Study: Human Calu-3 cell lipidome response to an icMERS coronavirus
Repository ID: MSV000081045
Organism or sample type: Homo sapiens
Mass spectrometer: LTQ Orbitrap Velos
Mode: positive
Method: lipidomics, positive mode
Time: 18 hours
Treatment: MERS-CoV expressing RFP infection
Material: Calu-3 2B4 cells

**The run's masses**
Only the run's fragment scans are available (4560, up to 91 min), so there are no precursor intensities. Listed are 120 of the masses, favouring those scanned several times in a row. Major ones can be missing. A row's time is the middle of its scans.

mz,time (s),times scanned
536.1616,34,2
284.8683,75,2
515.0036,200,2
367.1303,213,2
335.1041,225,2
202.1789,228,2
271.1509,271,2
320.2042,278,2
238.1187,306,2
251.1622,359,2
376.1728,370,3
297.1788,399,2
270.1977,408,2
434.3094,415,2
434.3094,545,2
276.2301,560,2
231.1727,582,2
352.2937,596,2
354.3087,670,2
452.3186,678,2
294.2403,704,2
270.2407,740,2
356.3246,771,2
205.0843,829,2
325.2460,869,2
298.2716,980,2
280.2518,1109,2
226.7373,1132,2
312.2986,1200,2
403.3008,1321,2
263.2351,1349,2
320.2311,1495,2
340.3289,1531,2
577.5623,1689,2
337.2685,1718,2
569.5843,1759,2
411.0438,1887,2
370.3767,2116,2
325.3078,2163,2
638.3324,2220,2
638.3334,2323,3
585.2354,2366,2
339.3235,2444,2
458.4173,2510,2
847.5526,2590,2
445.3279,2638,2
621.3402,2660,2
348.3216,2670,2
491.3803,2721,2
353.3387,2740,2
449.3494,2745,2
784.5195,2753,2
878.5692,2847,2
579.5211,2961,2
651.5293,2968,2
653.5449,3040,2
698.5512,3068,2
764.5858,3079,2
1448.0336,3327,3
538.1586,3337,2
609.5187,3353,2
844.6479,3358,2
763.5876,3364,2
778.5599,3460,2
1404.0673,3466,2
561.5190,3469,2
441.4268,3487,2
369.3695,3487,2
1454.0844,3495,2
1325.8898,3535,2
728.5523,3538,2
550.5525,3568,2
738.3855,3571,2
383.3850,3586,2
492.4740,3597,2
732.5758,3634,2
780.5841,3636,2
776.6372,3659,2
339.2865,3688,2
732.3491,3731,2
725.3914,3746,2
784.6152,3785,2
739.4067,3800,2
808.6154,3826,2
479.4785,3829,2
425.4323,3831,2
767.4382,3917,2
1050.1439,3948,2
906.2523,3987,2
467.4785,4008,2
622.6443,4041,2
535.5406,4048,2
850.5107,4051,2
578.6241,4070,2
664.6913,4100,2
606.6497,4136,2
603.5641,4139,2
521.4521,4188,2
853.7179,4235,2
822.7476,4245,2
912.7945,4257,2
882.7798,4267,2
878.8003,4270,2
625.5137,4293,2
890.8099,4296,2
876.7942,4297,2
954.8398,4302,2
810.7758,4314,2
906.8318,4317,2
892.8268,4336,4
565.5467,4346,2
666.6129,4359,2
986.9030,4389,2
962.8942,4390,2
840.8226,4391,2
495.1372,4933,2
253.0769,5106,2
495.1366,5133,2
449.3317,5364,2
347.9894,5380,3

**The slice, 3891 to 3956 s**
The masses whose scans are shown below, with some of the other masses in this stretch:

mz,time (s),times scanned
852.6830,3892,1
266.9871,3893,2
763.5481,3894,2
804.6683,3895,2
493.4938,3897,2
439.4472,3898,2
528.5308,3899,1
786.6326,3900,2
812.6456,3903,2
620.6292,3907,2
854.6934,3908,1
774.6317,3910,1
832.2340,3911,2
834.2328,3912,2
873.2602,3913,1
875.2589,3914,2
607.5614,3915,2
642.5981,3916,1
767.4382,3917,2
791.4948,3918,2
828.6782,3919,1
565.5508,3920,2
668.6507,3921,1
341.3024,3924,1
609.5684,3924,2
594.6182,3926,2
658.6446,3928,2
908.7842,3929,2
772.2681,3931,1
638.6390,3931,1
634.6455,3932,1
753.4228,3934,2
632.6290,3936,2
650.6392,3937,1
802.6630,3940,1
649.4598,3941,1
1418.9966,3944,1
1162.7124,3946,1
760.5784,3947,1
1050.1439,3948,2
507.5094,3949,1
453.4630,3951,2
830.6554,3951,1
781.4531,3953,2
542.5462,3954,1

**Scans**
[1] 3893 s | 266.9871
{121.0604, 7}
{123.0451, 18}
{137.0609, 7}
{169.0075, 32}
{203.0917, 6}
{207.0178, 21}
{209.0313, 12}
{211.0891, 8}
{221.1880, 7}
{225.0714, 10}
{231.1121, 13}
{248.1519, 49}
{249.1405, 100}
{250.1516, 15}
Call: Likely inorganic or metal-containing ion. This scan alone may not settle the call. Estimated probability 0.78.

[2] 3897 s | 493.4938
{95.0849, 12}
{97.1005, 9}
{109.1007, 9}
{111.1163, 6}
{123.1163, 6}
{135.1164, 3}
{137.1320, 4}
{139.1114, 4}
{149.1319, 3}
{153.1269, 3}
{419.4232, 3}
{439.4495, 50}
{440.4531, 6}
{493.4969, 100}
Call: Best ion formula, uncertain: C33H65O2+. This scan alone may not settle the call. Estimated probability 0.68.
Fragment ions:
493.4969 = C33H65O2+ precursor
439.4495 = C29H59O2+ loss of C4H6
419.4232 = C29H55O+ loss of C4H10O
153.1269 = C10H17O+
149.1319 = C11H17+
139.1114 = C9H15O+
137.1320 = C10H17+
135.1164 = C10H15+
123.1163 = C9H15+
111.1163 = C8H15+
109.1007 = C8H13+
97.1005 = C7H13+
95.0849 = C7H11+

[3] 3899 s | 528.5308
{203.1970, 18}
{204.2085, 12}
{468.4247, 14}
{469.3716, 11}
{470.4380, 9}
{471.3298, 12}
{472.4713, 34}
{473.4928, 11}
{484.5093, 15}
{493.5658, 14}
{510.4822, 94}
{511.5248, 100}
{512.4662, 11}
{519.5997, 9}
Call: Best ion formula, uncertain: C33H70NO3+. This scan alone may not settle the call.

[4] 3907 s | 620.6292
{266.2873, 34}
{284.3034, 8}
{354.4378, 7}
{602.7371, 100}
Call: Ion formula C41H82NO2+; adduct and structure open. This scan alone may not settle the call. Some main peaks are unassigned, so the spectrum may be mixed.

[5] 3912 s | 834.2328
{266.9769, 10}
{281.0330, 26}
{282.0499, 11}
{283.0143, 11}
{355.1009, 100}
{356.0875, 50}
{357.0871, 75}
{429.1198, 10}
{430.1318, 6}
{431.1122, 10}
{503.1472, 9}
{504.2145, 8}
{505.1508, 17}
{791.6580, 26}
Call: Likely siloxane background ion. This scan alone may not settle the call. Estimated probability 0.93.

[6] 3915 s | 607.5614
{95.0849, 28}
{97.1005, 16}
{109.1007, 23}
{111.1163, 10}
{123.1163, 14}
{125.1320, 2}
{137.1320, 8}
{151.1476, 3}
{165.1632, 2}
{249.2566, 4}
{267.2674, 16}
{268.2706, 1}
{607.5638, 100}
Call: Ion formula C39H75O4+; adduct and structure open. Estimated probability 1.00.
Fragment ions:
607.5638 = C39H75O4+ precursor
267.2674 = C18H35O+
249.2566 = C18H33+
165.1632 = C12H21+
151.1476 = C11H19+
137.1320 = C10H17+
125.1320 = C9H17+
123.1163 = C9H15+
111.1163 = C8H15+
109.1007 = C8H13+
97.1005 = C7H13+
95.0849 = C7H11+

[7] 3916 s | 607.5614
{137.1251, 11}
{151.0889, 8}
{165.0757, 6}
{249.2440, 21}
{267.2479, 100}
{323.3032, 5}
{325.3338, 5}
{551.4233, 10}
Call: Ion formula C39H75O4+; adduct and structure open. This scan alone may not settle the call.

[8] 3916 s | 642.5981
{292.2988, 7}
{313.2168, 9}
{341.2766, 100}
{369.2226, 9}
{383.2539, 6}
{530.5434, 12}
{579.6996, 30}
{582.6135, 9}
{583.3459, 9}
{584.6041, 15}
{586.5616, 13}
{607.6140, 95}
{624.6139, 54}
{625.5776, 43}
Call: Best ion formula, uncertain: C39H80NO5+.

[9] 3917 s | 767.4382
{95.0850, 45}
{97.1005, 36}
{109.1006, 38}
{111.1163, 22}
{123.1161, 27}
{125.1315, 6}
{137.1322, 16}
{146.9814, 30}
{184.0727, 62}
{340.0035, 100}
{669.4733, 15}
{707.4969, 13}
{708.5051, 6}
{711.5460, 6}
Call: Fragments with one fitting formula: 137.1322 C10H17+, 125.1315 C9H17+, 123.1161 C9H15+, 111.1163 C8H15+, 109.1006 C8H13+, 97.1005 C7H13+, 95.0850 C7H11+. No confident formula. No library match.

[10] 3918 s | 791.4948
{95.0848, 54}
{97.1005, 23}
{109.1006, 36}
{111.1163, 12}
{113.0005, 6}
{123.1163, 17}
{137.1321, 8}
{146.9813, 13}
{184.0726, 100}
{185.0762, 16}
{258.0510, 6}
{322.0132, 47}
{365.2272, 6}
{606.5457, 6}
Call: Fragments with one fitting formula: 137.1321 C10H17+, 123.1163 C9H15+, 111.1163 C8H15+, 109.1006 C8H13+, 97.1005 C7H13+, 95.0848 C7H11+. No confident formula. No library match.

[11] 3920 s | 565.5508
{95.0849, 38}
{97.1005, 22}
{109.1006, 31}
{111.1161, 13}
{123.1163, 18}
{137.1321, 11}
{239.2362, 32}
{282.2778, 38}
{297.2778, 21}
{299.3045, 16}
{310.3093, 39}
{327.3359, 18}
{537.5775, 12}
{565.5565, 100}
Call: Best ion formula, uncertain: C37H73O3+. This ion alone may not settle the call. Estimated probability 0.54.
Fragment ions:
565.5565 = C37H73O3+ precursor
297.2778 = C19H37O2+
239.2362 = C16H31O+
137.1321 = C10H17+
123.1163 = C9H15+
111.1161 = C8H15+
109.1006 = C8H13+
97.1005 = C7H13+
95.0849 = C7H11+

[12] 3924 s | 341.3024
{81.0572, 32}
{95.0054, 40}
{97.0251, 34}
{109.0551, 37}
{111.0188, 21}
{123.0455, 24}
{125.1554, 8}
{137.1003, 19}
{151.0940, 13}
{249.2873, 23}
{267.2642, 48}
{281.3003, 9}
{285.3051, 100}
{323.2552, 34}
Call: Ion formula C21H41O3+; adduct and structure open. This scan alone may not settle the call. Some main peaks are unassigned, so the spectrum may be mixed.

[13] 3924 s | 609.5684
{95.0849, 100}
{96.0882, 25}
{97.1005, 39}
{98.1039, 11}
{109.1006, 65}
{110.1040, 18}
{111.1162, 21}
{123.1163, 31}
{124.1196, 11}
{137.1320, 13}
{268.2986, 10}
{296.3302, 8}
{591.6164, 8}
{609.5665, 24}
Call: Fragments with one fitting formula: 137.1320 C10H17+, 123.1163 C9H15+, 111.1162 C8H15+, 109.1006 C8H13+, 97.1005 C7H13+, 95.0849 C7H11+. Tentative formulas, best first: C39H78O2P+, score 0.15; C41H73N2O+, score 0.11. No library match.

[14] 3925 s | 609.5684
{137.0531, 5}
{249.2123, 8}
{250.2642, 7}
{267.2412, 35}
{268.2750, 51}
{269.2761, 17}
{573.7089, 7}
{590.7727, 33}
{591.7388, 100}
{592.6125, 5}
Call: Best ion formula, uncertain: C39H75O4+. What was isolated is the M+2 isotope of that ion.

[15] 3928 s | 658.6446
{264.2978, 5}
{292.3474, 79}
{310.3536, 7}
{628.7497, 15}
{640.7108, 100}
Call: Ion formula C44H84NO2+; adduct and structure open. This scan alone may not settle the call. Some main peaks are unassigned, so the spectrum may be mixed.

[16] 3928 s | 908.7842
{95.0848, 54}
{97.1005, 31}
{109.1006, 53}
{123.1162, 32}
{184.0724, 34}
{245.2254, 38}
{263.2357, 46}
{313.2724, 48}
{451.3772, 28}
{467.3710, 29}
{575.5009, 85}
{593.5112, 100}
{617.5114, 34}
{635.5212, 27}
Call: Fragments with one fitting formula: 123.1162 C9H15+, 109.1006 C8H13+, 97.1005 C7H13+, 95.0848 C7H11+. No confident formula. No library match.

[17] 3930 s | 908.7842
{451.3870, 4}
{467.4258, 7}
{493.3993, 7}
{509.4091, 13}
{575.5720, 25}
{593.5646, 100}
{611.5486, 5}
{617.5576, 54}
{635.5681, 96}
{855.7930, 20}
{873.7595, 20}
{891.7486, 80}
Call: Best ion formula, uncertain: C55H106NO8+. This scan alone may not settle the call.

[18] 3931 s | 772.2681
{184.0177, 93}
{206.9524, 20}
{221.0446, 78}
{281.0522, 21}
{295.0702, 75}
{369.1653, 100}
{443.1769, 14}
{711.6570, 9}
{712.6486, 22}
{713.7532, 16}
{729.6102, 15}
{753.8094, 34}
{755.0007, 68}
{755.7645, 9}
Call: Likely siloxane background ion. This scan alone may not settle the call. Estimated probability 0.93.

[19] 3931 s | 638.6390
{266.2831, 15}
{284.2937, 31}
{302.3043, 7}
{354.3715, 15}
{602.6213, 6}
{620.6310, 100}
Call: Probably Cer 41:0;O2, C41H83NO3, as [M+H]+. Estimated probability 0.82.
Fragment ions:
620.6310 = C41H82NO2+ loss of H2O
602.6213 = C41H80NO+ loss of 2 H2O
354.3715 = C23H48NO+
302.3043 = C18H40NO2+
284.2937 = C18H38NO+
266.2831 = C18H36N+

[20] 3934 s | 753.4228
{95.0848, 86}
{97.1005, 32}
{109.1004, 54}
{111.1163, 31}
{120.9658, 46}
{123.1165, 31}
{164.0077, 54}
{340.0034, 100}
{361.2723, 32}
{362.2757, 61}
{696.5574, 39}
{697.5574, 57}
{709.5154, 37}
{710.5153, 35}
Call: Fragments with one fitting formula: 123.1165 C9H15+, 111.1163 C8H15+, 109.1004 C8H13+, 97.1005 C7H13+, 95.0848 C7H11+. No confident formula. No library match.

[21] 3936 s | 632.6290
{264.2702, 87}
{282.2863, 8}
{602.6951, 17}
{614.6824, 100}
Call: Likely inorganic or metal-containing ion. This scan alone may not settle the call. Estimated probability 0.78.

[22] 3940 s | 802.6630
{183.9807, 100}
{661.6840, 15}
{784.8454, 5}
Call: Best ion formula, uncertain: C46H93NO7P+. This scan alone may not settle the call.

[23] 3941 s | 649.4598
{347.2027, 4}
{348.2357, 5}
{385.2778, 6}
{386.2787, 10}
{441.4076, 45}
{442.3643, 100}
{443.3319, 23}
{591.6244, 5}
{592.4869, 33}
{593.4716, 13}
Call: Best ion formula, uncertain: C42H64O3P+. What was isolated is the M+2 isotope of that ion.

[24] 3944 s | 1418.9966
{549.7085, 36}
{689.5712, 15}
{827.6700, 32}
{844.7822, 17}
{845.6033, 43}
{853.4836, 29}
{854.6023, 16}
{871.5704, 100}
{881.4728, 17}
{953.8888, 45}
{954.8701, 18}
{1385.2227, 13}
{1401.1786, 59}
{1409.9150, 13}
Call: Best ion formula, uncertain: C77H146NO17P2+. Some main peaks are unassigned, so the spectrum may be mixed.

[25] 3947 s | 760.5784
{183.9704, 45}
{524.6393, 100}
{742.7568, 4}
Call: Best ion formula, uncertain: C42H83NO8P+. This scan alone may not settle the call. Some main peaks are unassigned, so the spectrum may be mixed.

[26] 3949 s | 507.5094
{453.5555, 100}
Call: Best ion formula, uncertain: C34H67O2+. This scan alone may not settle the call.

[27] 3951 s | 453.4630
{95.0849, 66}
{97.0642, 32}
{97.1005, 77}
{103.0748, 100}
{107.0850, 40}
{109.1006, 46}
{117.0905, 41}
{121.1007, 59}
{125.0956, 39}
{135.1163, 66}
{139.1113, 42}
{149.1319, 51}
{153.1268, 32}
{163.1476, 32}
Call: [M+H]+ of C30H60O2; a weak lead is methyl nonacosanoate, CCCCCCCCCCCCCCCCCCCCCCCCCCCCC(=O)OC or something close to it. Estimated probability 0.51.
Chance of each structure for C30H60O2 [M+H]+:
methyl nonacosanoate, CCCCCCCCCCCCCCCCCCCCCCCCCCCCC(=O)OC, p=37%
ethyl octacosanoate, CCCCCCCCCCCCCCCCCCCCCCCCCCCC(=O)OCC, p=6%
Octyl docosanoate, CCCCCCCCCCCCCCCCCCCCCC(=O)OCCCCCCCC, p=4%
something else, p=53%
Fragment ions:
163.1476 = C12H19+
153.1268 = C10H17O+
149.1319 = C11H17+
139.1113 = C9H15O+
135.1163 = C10H15+
125.0956 = C8H13O+
121.1007 = C9H13+
117.0905 = C6H13O2+
109.1006 = C8H13+
107.0850 = C8H11+
103.0748 = C5H11O2+
97.1005 = C7H13+
97.0642 = C6H9O+
95.0849 = C7H11+

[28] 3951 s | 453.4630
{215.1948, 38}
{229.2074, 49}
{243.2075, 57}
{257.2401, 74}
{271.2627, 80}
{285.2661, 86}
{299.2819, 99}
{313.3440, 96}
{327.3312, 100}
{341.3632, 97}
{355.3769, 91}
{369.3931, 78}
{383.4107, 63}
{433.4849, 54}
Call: Best ion formula, uncertain: C30H61O2+. Some main peaks are unassigned, so the spectrum may be mixed.

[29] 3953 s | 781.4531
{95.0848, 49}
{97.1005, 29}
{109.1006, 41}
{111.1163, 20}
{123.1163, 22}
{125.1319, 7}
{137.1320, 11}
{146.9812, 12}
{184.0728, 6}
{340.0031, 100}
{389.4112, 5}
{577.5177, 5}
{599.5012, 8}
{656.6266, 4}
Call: Fragments with one fitting formula: 137.1320 C10H17+, 125.1319 C9H17+, 123.1163 C9H15+, 111.1163 C8H15+, 109.1006 C8H13+, 97.1005 C7H13+, 95.0848 C7H11+. No confident formula. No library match.

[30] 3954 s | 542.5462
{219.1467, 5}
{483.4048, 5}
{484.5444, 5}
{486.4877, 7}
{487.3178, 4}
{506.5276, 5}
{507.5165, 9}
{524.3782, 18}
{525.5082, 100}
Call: Best ion formula, uncertain: C34H72NO3+.

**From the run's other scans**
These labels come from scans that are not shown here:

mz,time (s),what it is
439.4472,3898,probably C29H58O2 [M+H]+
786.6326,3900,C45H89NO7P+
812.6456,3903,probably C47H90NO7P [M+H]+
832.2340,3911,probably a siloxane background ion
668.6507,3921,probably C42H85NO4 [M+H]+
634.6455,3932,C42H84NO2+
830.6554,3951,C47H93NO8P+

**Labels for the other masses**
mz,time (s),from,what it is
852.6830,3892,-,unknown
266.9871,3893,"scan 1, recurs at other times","probably an inorganic or metal-containing ion (perhaps background, or a peak's tail)"
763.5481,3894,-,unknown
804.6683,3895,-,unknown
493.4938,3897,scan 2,tentatively C33H65O2+
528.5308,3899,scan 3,tentatively C33H70NO3+
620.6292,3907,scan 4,probably C41H82NO2+ (the spectrum may be mixed)
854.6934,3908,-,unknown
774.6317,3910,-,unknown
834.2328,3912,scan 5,probably a siloxane background ion
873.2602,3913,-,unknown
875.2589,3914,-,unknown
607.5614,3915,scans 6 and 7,C39H75O4+
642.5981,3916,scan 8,tentatively C39H80NO5+
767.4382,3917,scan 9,unknown
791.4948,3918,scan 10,unknown
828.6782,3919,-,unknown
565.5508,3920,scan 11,tentatively C37H73O3+
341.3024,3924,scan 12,probably C21H41O3+ (the spectrum may be mixed)
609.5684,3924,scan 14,perhaps an isotope peak of C39H75O4+
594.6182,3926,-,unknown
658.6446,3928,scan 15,probably C44H84NO2+ (the spectrum may be mixed)
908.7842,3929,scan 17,tentatively C55H106NO8+
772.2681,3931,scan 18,probably a siloxane background ion
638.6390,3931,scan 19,"likely Cer 41:0;O2, C41H83NO3 [M+H]+"
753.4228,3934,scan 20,unknown
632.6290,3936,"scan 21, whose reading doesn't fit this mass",unknown
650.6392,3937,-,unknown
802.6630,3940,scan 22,tentatively C46H93NO7P+
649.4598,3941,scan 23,perhaps an isotope peak of C42H64O3P+
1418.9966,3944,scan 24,tentatively C77H146NO17P2+ (the spectrum may be mixed)
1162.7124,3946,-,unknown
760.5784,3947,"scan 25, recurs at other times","tentatively C42H83NO8P+ (the spectrum may be mixed) (perhaps background, or a peak's tail)"
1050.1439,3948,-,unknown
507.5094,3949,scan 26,tentatively C34H67O2+
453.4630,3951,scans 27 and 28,"tentatively methyl nonacosanoate or an isomer, C30H60O2 [M+H]+"
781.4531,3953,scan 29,unknown
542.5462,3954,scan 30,tentatively C34H72NO3+